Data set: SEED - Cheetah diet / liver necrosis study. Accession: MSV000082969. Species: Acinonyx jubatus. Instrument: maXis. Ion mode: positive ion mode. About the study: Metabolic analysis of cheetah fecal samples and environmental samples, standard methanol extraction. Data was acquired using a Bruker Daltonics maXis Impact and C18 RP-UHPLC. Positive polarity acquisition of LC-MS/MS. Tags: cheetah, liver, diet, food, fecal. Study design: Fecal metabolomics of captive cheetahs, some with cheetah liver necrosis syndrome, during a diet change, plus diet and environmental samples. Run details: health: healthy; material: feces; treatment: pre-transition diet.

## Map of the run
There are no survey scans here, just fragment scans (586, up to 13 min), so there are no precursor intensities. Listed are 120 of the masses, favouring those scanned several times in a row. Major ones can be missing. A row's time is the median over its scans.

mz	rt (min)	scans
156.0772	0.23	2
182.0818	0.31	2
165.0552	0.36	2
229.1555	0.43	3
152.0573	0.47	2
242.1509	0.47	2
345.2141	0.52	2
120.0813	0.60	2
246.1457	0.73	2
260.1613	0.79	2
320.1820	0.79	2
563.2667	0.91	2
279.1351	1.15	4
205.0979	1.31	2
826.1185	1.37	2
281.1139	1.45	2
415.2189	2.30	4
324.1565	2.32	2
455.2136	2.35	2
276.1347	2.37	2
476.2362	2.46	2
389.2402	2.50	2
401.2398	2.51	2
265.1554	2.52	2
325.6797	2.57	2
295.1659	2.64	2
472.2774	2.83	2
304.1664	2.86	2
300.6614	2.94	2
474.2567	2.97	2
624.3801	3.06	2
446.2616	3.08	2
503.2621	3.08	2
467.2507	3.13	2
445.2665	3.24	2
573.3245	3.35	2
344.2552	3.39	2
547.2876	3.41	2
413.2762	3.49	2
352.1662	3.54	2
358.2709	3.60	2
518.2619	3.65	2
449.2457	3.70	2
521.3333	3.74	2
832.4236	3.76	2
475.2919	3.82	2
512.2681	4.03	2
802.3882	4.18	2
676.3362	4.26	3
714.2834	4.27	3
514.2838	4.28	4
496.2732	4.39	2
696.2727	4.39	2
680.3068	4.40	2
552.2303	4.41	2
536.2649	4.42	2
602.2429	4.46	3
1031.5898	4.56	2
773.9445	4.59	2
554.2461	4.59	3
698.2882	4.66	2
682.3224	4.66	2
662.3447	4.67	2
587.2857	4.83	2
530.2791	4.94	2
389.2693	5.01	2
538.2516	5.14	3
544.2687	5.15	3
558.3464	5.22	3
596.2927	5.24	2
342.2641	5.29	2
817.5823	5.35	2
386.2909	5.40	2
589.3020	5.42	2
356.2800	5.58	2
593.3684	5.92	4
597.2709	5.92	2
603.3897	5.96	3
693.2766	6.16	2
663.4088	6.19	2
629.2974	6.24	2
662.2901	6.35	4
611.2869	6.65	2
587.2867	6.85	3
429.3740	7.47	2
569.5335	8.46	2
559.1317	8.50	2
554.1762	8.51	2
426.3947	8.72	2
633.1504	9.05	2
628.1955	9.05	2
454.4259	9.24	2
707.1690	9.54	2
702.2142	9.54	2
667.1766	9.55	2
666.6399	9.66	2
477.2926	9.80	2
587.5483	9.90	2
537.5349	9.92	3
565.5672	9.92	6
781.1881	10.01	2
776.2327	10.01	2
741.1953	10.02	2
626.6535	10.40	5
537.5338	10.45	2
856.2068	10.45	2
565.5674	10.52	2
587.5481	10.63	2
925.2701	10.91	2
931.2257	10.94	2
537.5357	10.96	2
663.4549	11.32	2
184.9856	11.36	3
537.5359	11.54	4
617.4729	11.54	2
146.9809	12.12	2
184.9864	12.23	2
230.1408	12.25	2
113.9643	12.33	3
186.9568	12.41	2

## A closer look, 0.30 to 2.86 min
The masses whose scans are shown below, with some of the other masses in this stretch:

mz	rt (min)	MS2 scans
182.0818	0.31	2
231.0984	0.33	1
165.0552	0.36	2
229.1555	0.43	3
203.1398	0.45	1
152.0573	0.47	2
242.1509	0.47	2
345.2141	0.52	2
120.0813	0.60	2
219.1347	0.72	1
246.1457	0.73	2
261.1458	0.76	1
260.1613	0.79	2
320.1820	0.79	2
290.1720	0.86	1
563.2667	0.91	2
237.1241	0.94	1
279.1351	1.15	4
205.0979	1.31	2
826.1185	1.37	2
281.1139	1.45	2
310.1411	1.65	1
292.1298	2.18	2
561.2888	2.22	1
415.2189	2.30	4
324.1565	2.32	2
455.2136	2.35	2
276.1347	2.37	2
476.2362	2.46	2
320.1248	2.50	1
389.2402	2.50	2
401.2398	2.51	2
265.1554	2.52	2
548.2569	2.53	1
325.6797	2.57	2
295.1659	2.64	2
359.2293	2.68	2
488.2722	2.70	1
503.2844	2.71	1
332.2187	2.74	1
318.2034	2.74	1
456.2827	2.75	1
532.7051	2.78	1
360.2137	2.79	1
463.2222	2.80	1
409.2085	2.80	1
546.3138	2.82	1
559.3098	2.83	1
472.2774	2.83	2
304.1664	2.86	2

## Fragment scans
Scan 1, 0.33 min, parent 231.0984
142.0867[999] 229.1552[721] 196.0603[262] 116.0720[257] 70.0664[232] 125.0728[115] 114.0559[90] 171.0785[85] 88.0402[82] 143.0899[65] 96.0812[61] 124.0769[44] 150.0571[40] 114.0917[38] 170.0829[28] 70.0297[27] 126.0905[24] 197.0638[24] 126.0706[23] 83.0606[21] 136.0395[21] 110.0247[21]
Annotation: [M+H]+ of C9H14N2O5; a weak lead is Aspartyl-proline, NC(CC(=O)O)C(=O)N1CCCC1C(=O)O or something close to it. Confidence 0.64. Likely class: Carboxylic acids and derivatives.
Annotated peaks: 70.0664 C4H8N+; 88.0402 C3H6NO2+; 96.0812 C6H10N+; 114.0559 C5H8NO2+; 116.0720 C5H10NO2+; 124.0769 C7H10NO+; 142.0867 C7H12NO2+ (loss of C2H3NO3); 171.0785 C7H11N2O3+ (loss of C2H4O2); 196.0603 C9H10NO4+ (loss of H2O + NH3)

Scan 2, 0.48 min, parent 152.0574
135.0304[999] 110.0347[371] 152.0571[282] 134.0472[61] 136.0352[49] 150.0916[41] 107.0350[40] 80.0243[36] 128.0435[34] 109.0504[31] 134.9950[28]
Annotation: Level 2: guanine | C5H5N5O | [M+H]+ | Nc1nc(=O)c2[nH]cnc2[nH]1. Compound class: Organoheterocyclic compounds > Imidazopyrimidines.
Annotated peaks: 109.0504 C4H5N4+ (loss of HNCO); 110.0347 C4H4N3O+ (loss of CH2N2); 134.0472 C5H4N5+ (loss of H2O); 135.0304 C5H3N4O+ (loss of NH3); 152.0571 C5H6N5O+ precursor

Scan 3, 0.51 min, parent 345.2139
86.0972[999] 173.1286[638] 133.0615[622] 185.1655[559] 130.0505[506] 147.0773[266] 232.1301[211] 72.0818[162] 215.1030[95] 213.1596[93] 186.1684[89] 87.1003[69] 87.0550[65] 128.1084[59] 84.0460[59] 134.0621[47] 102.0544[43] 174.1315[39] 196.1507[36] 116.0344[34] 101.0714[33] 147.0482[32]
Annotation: Ion C15H29N4O5+, likely [M+H]+ of C15H28N4O5; structure open. Confidence 0.81.
Annotated peaks: 72.0818 C4H10N+; 84.0460 C4H6NO+; 86.0972 C5H12N+; 87.0550 C3H7N2O+; 128.1084 C7H14NO+; 130.0505 C5H8NO3+; 133.0615 C4H9N2O3+; 147.0773 C5H11N2O3+; 173.1286 C8H17N2O2+; 185.1655 C10H21N2O+; 213.1596 C11H21N2O2+; 215.1030 C9H15N2O4+; 232.1301 C9H18N3O4+
Chance of each structure for C15H28N4O5 [M+H]+: Leu-Val-Asn, CC(C)CC(N)C(=O)NC(C(=O)NC(CC(N)=O)C(=O)O)C(C)C, p=34%; Val-Ile-Asn, CCC(C)C(NC(=O)C(N)C(C)C)C(=O)NC(CC(N)=O)C(=O)O, p=8%; Ile-Val-Asn, CCC(C)C(N)C(=O)NC(C(=O)NC(CC(N)=O)C(=O)O)C(C)C, p=6%; something else, p=52%

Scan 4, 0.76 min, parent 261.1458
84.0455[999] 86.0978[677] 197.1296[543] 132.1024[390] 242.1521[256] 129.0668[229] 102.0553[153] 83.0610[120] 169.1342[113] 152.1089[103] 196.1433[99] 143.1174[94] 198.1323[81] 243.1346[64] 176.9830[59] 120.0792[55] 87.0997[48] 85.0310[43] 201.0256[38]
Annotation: Ion C11H21N2O5+, likely [M+H]+ of C11H20N2O5; structure open. Confidence 0.97. Likely class: Carboxylic acids and derivatives.
Annotated peaks: 83.0610 C4H7N2+; 84.0455 C4H6NO+; 86.0978 C5H12N+; 102.0553 C4H8NO2+; 129.0668 C5H9N2O2+; 132.1024 C6H14NO2+; 143.1174 C7H15N2O+; 152.1089 C9H14NO+; 169.1342 C9H17N2O+ (loss of C2H4O4); 197.1296 C10H17N2O2+ (loss of CH2O2 + H2O); 243.1346 C11H19N2O4+ (loss of H2O)
Chance of each structure for C11H20N2O5 [M+H]+: glutamylisoleucine, CCC(C)C(NC(=O)C(N)CCC(=O)O)C(=O)O, p=43%; Glu-Leu, CC(C)CC(NC(=O)C(N)CCC(=O)O)C(=O)O, p=3%; gamma-Glu-Ile, CCC(C)C(NC(=O)CCC(N)C(=O)O)C(=O)O, p=3%; something else, p=51%

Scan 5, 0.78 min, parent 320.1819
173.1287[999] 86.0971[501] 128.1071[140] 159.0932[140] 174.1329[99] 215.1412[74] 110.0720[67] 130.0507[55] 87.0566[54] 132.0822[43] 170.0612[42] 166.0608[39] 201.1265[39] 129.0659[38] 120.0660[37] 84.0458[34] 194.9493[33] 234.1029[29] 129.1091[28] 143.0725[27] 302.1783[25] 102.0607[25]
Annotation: Ion C13H26N3O6+, likely [M+H]+ of C13H25N3O6; structure open. Confidence 0.94. Likely class: Polypeptides.
Annotated peaks: 86.0971 C5H12N+; 87.0566 C3H7N2O+; 110.0720 C5H8N3+; 128.1071 C7H14NO+; 130.0507 C5H8NO3+; 132.0822 C9H10N+; 159.0932 C10H11N2+; 170.0612 C11H8NO+; 173.1287 C8H17N2O2+; 215.1412 C10H19N2O3+

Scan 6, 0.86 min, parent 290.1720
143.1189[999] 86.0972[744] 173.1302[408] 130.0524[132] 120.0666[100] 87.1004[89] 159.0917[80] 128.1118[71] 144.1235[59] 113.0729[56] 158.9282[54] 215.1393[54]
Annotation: Ion C12H24N3O5+, likely [M+H]+ of C12H23N3O5; structure open. Confidence 0.97.
Annotated peaks: 86.0972 C5H12N+; 120.0666 C4H10NO3+; 130.0524 C8H6N2+•; 143.1189 C7H15N2O+; 159.0917 C10H11N2+; 173.1302 C8H17N2O2+; 215.1393 C10H19N2O3+ (loss of C2H5NO2)

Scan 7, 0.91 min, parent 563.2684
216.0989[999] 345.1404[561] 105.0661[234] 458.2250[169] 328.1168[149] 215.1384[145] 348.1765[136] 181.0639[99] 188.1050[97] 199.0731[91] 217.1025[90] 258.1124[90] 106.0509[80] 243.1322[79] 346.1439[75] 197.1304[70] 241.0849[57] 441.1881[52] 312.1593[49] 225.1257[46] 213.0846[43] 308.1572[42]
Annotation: Ion C22H39N6O11+, likely [M+H]+ of C22H38N6O11; structure open. Confidence 0.98.
Annotated peaks: 105.0661 C3H9N2O2+; 106.0509 C3H8NO3+; 197.1304 C10H17N2O2+; 213.0846 C4H13N4O6+; 216.0989 C8H14N3O4+; 225.1257 C11H17N2O3+; 243.1322 C6H19N4O6+; 308.1572 C10H22N5O6+; 312.1593 C19H22NO3+; 458.2250 C19H32N5O8+
Chance of each structure for C22H38N6O11 [M+H]+: CCC(C)C(NC(=O)C(CCC(=O)O)NC(=O)C(CCC(N)=O)NC(=O)C(N)CO)C(=O)NC(CO)C(=O)O (in silico), p=13%; something else, p=87%

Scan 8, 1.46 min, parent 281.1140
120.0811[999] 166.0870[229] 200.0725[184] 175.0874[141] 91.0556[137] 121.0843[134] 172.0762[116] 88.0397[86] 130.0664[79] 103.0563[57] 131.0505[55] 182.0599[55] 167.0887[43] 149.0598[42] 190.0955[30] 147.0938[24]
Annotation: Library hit: Asp-Phe; C13H16N2O5; [M+H]+; NC(CC(=O)O)C(=O)NC(Cc1ccccc1)C(=O)O. Belongs to Organic acids and derivatives > Carboxylic acids and derivatives.
Annotated peaks: 88.0397 C3H6NO2+; 91.0556 C7H7+ benzyl/tropylium; 120.0811 C8H10N+ phenylalanine immonium; 130.0664 C9H8N+; 131.0505 C9H7O+; 149.0598 C9H9O2+ (piece *C(Cc1ccccc1)C(=O)O); 166.0870 C9H12NO2+ (piece *NC(Cc1ccccc1)C(=O)O); 172.0762 C11H10NO+; 175.0874 C10H11N2O+; 182.0599 C12H8NO+; 200.0725 C12H10NO2+

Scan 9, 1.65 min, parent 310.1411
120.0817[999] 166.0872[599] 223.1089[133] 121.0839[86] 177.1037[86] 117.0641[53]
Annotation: [M+H]+ of C14H19N3O5; probably Ser-Gly-Phe, NC(CO)C(=O)NCC(=O)NC(Cc1ccccc1)C(=O)O or a near isomer. Confidence 0.75.
Annotated peaks: 120.0817 C8H10N+; 166.0872 C9H12NO2+; 177.1037 C10H13N2O+; 223.1089 C11H15N2O3+ (loss of C3H5NO2)

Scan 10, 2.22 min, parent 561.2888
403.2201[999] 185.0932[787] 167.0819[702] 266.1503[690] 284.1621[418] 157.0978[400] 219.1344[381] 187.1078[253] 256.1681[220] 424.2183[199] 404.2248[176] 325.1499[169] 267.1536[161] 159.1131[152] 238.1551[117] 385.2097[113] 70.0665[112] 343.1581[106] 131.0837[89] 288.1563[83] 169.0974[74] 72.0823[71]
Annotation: Ion C23H41N6O10+, likely [M+H]+ of C23H40N6O10; structure open. Confidence 0.98. Likely class: Polypeptides.
Annotated peaks: 70.0665 C4H8N+; 72.0823 C4H10N+; 157.0978 C7H13N2O2+; 159.1131 C7H15N2O2+; 167.0819 C8H11N2O2+; 169.0974 C8H13N2O2+; 185.0932 C8H13N2O3+; 187.1078 C8H15N2O3+; 219.1344 C9H19N2O4+; 238.1551 C12H20N3O2+; 266.1503 C13H20N3O3+; 284.1621 C13H22N3O4+; 288.1563 C12H22N3O5+; 403.2201 C17H31N4O7+

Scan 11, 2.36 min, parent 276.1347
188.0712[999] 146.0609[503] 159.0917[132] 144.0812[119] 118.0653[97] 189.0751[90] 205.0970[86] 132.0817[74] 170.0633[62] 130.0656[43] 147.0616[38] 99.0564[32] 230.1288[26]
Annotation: Ion C14H18N3O3+, likely [M+H]+ of C14H17N3O3; structure open. Confidence 1.00. Likely class: Carboxylic acids and derivatives.
Annotated peaks: 118.0653 C8H8N+; 130.0656 C9H8N+; 132.0817 C9H10N+; 144.0812 C10H10N+; 146.0609 C9H8NO+; 159.0917 C10H11N2+; 188.0712 C11H10NO2+ (loss of C3H8N2O); 205.0970 C11H13N2O2+ (loss of C3H5NO)
Chance of each structure for C14H17N3O3 [M+H]+: Alanyl-tryptophan, CC(N)C(=O)NC(Cc1c[nH]c2ccccc12)C(=O)O, p=54%; something else, p=46%

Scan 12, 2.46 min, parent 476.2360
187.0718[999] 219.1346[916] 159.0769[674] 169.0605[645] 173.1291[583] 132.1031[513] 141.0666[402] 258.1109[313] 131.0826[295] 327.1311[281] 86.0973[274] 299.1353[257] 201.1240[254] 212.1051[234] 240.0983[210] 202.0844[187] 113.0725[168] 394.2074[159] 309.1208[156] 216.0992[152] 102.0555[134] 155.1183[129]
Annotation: Ion C19H34N5O9+, likely [M+H]+ of C19H33N5O9; structure open. Confidence 0.98.
Annotated peaks: 86.0973 C5H12N+; 102.0555 C4H8NO2+; 113.0725 C5H9N2O+; 131.0826 C5H11N2O2+; 132.1031 C6H14NO2+; 141.0666 C6H9N2O2+; 155.1183 C8H15N2O+; 159.0769 C6H11N2O3+; 173.1291 C8H17N2O2+; 187.0718 C7H11N2O4+; 201.1240 C9H17N2O3+; 216.0992 C8H14N3O4+; 219.1346 C9H19N2O4+; 240.0983 C10H14N3O4+; 309.1208 C12H21O9+; 327.1311 C13H19N4O6+

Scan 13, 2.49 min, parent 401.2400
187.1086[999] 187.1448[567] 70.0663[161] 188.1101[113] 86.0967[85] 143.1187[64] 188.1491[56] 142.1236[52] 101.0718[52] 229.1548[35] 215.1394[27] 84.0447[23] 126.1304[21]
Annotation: Ion C18H33N4O6+, likely [M+H]+ of C18H32N4O6; structure open. Confidence 0.98. Likely class: Polypeptides.
Annotated peaks: 70.0663 C4H8N+; 86.0967 C5H12N+; 101.0718 C4H9N2O+; 142.1236 C8H16NO+; 143.1187 C7H15N2O+; 187.1086 C8H15N2O3+; 187.1448 C9H19N2O2+
Chance of each structure for C18H32N4O6 [M+H]+: CCC(C)C(NC(=O)C(N)C(C)O)C(=O)N1CCCC1C(=O)NC(C)C(=O)O (in silico), p=8%; CC(C)CC(NC(=O)C(N)C(C)O)C(=O)N1CCCC1C(=O)NC(C)C(=O)O (in silico), p=6%; something else, p=86%

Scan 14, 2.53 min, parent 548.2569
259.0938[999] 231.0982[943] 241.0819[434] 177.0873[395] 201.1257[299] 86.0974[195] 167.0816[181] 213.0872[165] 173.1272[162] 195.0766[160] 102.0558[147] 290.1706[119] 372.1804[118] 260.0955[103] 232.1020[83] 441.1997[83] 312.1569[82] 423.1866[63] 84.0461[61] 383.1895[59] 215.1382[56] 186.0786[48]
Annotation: Fragments with one fitting formula: 102.0558 C4H8NO2+, 86.0974 C5H12N+. Possible markers: 86.0974 (leucine or isoleucine immonium). No formula scored well. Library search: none.

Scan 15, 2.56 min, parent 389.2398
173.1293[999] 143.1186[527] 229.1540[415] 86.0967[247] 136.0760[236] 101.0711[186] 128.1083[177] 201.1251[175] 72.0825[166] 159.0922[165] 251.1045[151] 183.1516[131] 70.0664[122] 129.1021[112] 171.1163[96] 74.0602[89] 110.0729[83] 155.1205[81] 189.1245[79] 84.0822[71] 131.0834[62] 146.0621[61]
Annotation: Ion C17H33N4O6+, likely [M+H]+ of C17H32N4O6; structure open. Confidence 0.86.
Annotated peaks: 70.0664 C4H8N+; 74.0602 C3H8NO+; 84.0822 C5H10N+; 86.0967 C5H12N+; 101.0711 C4H9N2O+; 128.1083 C7H14NO+; 129.1021 C6H13N2O+; 136.0760 C8H10NO+; 143.1186 C7H15N2O+; 159.0922 C10H11N2+; 171.1163 C13H15+; 173.1293 C8H17N2O2+; 189.1245 C8H17N2O3+; 201.1251 C9H17N2O3+; 229.1540 C11H21N2O3+

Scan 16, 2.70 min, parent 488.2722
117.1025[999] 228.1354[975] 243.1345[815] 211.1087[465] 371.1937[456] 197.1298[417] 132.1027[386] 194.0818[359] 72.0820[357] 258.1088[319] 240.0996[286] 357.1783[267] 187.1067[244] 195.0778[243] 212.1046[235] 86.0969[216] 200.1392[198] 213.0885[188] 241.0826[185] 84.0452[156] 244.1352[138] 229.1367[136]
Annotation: Best ion formula, uncertain: C21H38N5O8+. Confidence 0.52.
Annotated peaks: 72.0820 C4H10N+; 84.0452 C4H6NO+; 86.0969 C5H12N+; 117.1025 C5H13N2O+; 132.1027 C6H14NO2+; 194.0818 C10H12NO3+; 195.0778 C9H11N2O3+; 197.1298 C10H17N2O2+; 200.1392 C9H18N3O2+; 211.1087 C10H15N2O3+; 212.1046 C9H14N3O3+; 213.0885 C9H13N2O4+; 228.1354 C10H18N3O3+; 240.0996 C10H14N3O4+; 241.0826 C10H13N2O5+; 243.1345 C11H19N2O4+; 258.1088 C10H16N3O5+; 357.1783 C15H25N4O6+; 371.1937 C16H27N4O6+

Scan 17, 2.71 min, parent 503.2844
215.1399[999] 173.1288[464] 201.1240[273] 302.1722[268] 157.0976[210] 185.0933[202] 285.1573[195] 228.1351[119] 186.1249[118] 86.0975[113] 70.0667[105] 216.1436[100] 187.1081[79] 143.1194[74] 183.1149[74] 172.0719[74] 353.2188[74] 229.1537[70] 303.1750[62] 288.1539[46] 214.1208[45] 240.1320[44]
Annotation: Fragments with one fitting formula: 143.1194 C7H15N2O+, 86.0975 C5H12N+, 70.0667 C4H8N+. No formula scored well. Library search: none.

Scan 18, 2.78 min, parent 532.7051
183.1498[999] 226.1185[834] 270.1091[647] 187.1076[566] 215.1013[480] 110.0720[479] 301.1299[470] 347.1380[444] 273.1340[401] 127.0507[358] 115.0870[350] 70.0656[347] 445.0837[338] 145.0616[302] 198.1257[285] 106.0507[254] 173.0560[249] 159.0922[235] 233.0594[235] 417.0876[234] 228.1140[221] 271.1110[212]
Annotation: Fragments with one fitting formula: 173.0560 C6H9N2O4+, 159.0922 C10H11N2+, 115.0870 C5H11N2O+, 106.0507 C3H8NO3+, 70.0656 C4H8N+. Possible markers: 159.0922 (tryptophan immonium), 70.0656 (proline immonium). No formula scored well. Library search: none.

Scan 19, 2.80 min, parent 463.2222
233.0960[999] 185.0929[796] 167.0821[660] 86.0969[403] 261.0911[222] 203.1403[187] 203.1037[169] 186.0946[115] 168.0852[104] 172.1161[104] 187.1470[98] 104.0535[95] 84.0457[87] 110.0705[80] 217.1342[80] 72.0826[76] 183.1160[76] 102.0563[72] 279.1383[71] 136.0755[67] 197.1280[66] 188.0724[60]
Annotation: Best ion formula, uncertain: C19H35N4O7S+. Confidence 0.59.
Annotated peaks: 84.0457 C4H6NO+; 86.0969 C5H12N+; 102.0563 C4H8NO2+; 104.0535 C4H10NS+; 136.0755 C8H10NO+; 167.0821 C8H11N2O2+; 172.1161 C9H18NS+; 185.0929 C8H13N2O3+; 188.0724 C11H10NO2+; 197.1280 C10H17N2O2+; 203.1037 C8H15N2O4+; 203.1403 C9H19N2O3+; 217.1342 C13H17N2O+; 261.0911 C10H17N2O4S+; 279.1383 C11H23N2O4S+
Chance of each structure for C19H34N4O7S [M+H]+: CSCCC(N)C(=O)NC(CCC(=O)O)C(=O)NC(CC(C)C)C(=O)NC(C)C(=O)O (in silico), p=4%; CCC(C)C(NC(=O)C(C)NC(=O)C(CCSC)NC(=O)C(N)CCC(=O)O)C(=O)O (in silico), p=3%; CSCCC(NC(=O)C(N)CCC(=O)O)C(=O)NC(CC(C)C)C(=O)NC(C)C(=O)O (in silico), p=3%; something else, p=90%

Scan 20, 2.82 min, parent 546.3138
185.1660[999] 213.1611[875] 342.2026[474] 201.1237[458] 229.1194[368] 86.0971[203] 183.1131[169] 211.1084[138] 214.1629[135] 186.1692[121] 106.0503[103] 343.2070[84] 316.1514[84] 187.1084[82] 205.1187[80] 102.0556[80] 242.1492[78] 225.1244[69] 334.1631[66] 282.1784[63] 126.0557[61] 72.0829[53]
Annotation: Ion C24H44N5O9+, likely [M+H]+ of C24H43N5O9; structure open. Confidence 0.98.
Annotated peaks: 86.0971 C5H12N+; 102.0556 C4H8NO2+; 106.0503 C3H8NO3+; 126.0557 C6H8NO2+; 183.1131 C9H15N2O2+; 185.1660 C10H21N2O+; 187.1084 C8H15N2O3+; 201.1237 C9H17N2O3+; 205.1187 C8H17N2O4+; 211.1084 C10H15N2O3+; 213.1611 C11H21N2O2+; 225.1244 C11H17N2O3+; 229.1194 C10H17N2O4+; 242.1492 C11H20N3O3+; 282.1784 C9H24N5O5+; 316.1514 C13H22N3O6+; 334.1631 C13H24N3O7+; 342.2026 C16H28N3O5+

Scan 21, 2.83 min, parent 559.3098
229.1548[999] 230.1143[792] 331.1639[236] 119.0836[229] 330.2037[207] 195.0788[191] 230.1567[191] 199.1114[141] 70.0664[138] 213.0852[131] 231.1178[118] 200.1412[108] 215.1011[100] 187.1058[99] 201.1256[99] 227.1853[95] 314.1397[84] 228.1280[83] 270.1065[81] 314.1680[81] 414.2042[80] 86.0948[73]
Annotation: Ion C24H43N6O9+, likely [M+H]+ of C24H42N6O9; structure open. This scan alone may not settle the call. Confidence 0.72.
Annotated peaks: 70.0664 C4H8N+; 195.0788 C12H9N3+•; 200.1412 C9H18N3O2+; 201.1256 C9H17N2O3+; 215.1011 C4H15N4O6+; 229.1548 C11H21N2O3+; 230.1143 C9H16N3O4+; 270.1065 C6H16N5O7+; 314.1680 C9H24N5O7+; 330.2037 C15H28N3O5+; 331.1639 C13H23N4O6+; 414.2042 C22H28N3O5+

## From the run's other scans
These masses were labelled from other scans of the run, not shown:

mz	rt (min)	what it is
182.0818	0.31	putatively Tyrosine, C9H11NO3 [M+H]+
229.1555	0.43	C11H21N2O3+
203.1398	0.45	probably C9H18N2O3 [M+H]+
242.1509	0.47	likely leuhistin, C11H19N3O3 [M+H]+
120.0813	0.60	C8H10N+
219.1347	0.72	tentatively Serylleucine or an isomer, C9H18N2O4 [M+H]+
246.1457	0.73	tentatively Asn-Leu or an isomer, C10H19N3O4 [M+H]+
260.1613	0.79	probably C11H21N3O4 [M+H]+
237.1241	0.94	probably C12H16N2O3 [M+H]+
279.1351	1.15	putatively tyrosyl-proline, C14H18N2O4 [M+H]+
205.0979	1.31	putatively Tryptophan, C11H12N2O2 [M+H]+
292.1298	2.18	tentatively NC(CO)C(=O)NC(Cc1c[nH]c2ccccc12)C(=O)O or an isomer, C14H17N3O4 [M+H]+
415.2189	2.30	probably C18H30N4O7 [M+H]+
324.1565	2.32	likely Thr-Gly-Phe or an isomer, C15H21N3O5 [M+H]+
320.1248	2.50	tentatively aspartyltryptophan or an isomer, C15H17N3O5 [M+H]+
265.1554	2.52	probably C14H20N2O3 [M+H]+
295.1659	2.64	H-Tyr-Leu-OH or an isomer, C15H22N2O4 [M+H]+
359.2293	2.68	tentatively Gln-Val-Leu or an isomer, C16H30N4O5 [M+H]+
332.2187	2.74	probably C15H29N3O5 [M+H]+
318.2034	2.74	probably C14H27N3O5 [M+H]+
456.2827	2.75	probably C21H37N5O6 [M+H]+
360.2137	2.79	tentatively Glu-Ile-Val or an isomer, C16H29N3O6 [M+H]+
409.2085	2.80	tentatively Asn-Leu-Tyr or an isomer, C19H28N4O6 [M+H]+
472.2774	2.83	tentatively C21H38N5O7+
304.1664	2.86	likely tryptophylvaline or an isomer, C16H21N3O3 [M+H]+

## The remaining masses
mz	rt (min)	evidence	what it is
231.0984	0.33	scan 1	tentatively Aspartyl-proline or an isomer, C9H14N2O5 [M+H]+
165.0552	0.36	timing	probably [M+H-NH3]+ of the molecule that gives 182.0818 (putatively Tyrosine)
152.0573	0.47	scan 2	putatively guanine, C5H5N5O [M+H]+
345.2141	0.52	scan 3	probably C15H28N4O5 [M+H]+
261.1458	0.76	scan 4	probably C11H20N2O5 [M+H]+
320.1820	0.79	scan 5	probably C13H25N3O6 [M+H]+
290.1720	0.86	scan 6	probably C12H23N3O5 [M+H]+
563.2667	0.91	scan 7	probably C22H38N6O11 [M+H]+
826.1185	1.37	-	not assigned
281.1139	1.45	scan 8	putatively Asp-Phe, C13H16N2O5 [M+H]+
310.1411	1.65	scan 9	likely Ser-Gly-Phe or an isomer, C14H19N3O5 [M+H]+
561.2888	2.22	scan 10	probably C23H40N6O10 [M+H]+
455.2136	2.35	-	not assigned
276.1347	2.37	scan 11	probably C14H17N3O3 [M+H]+
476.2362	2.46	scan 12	probably C19H33N5O9 [M+H]+
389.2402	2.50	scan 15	probably C17H32N4O6 [M+H]+
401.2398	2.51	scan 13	probably C18H32N4O6 [M+H]+
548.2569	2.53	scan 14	not assigned
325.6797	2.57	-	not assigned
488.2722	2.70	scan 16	tentatively C21H38N5O8+
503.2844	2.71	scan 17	not assigned
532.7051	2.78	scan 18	not assigned
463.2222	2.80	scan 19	tentatively C19H35N4O7S+
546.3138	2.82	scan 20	probably C24H43N5O9 [M+H]+
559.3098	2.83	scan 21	probably C24H42N6O9 [M+H]+

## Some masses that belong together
- At 0.31 min, 2 masses probably come from one molecule, putatively Tyrosine (C9H11NO3): 182.0818 [M+H]+ and 165.0552 [M+H-NH3]+.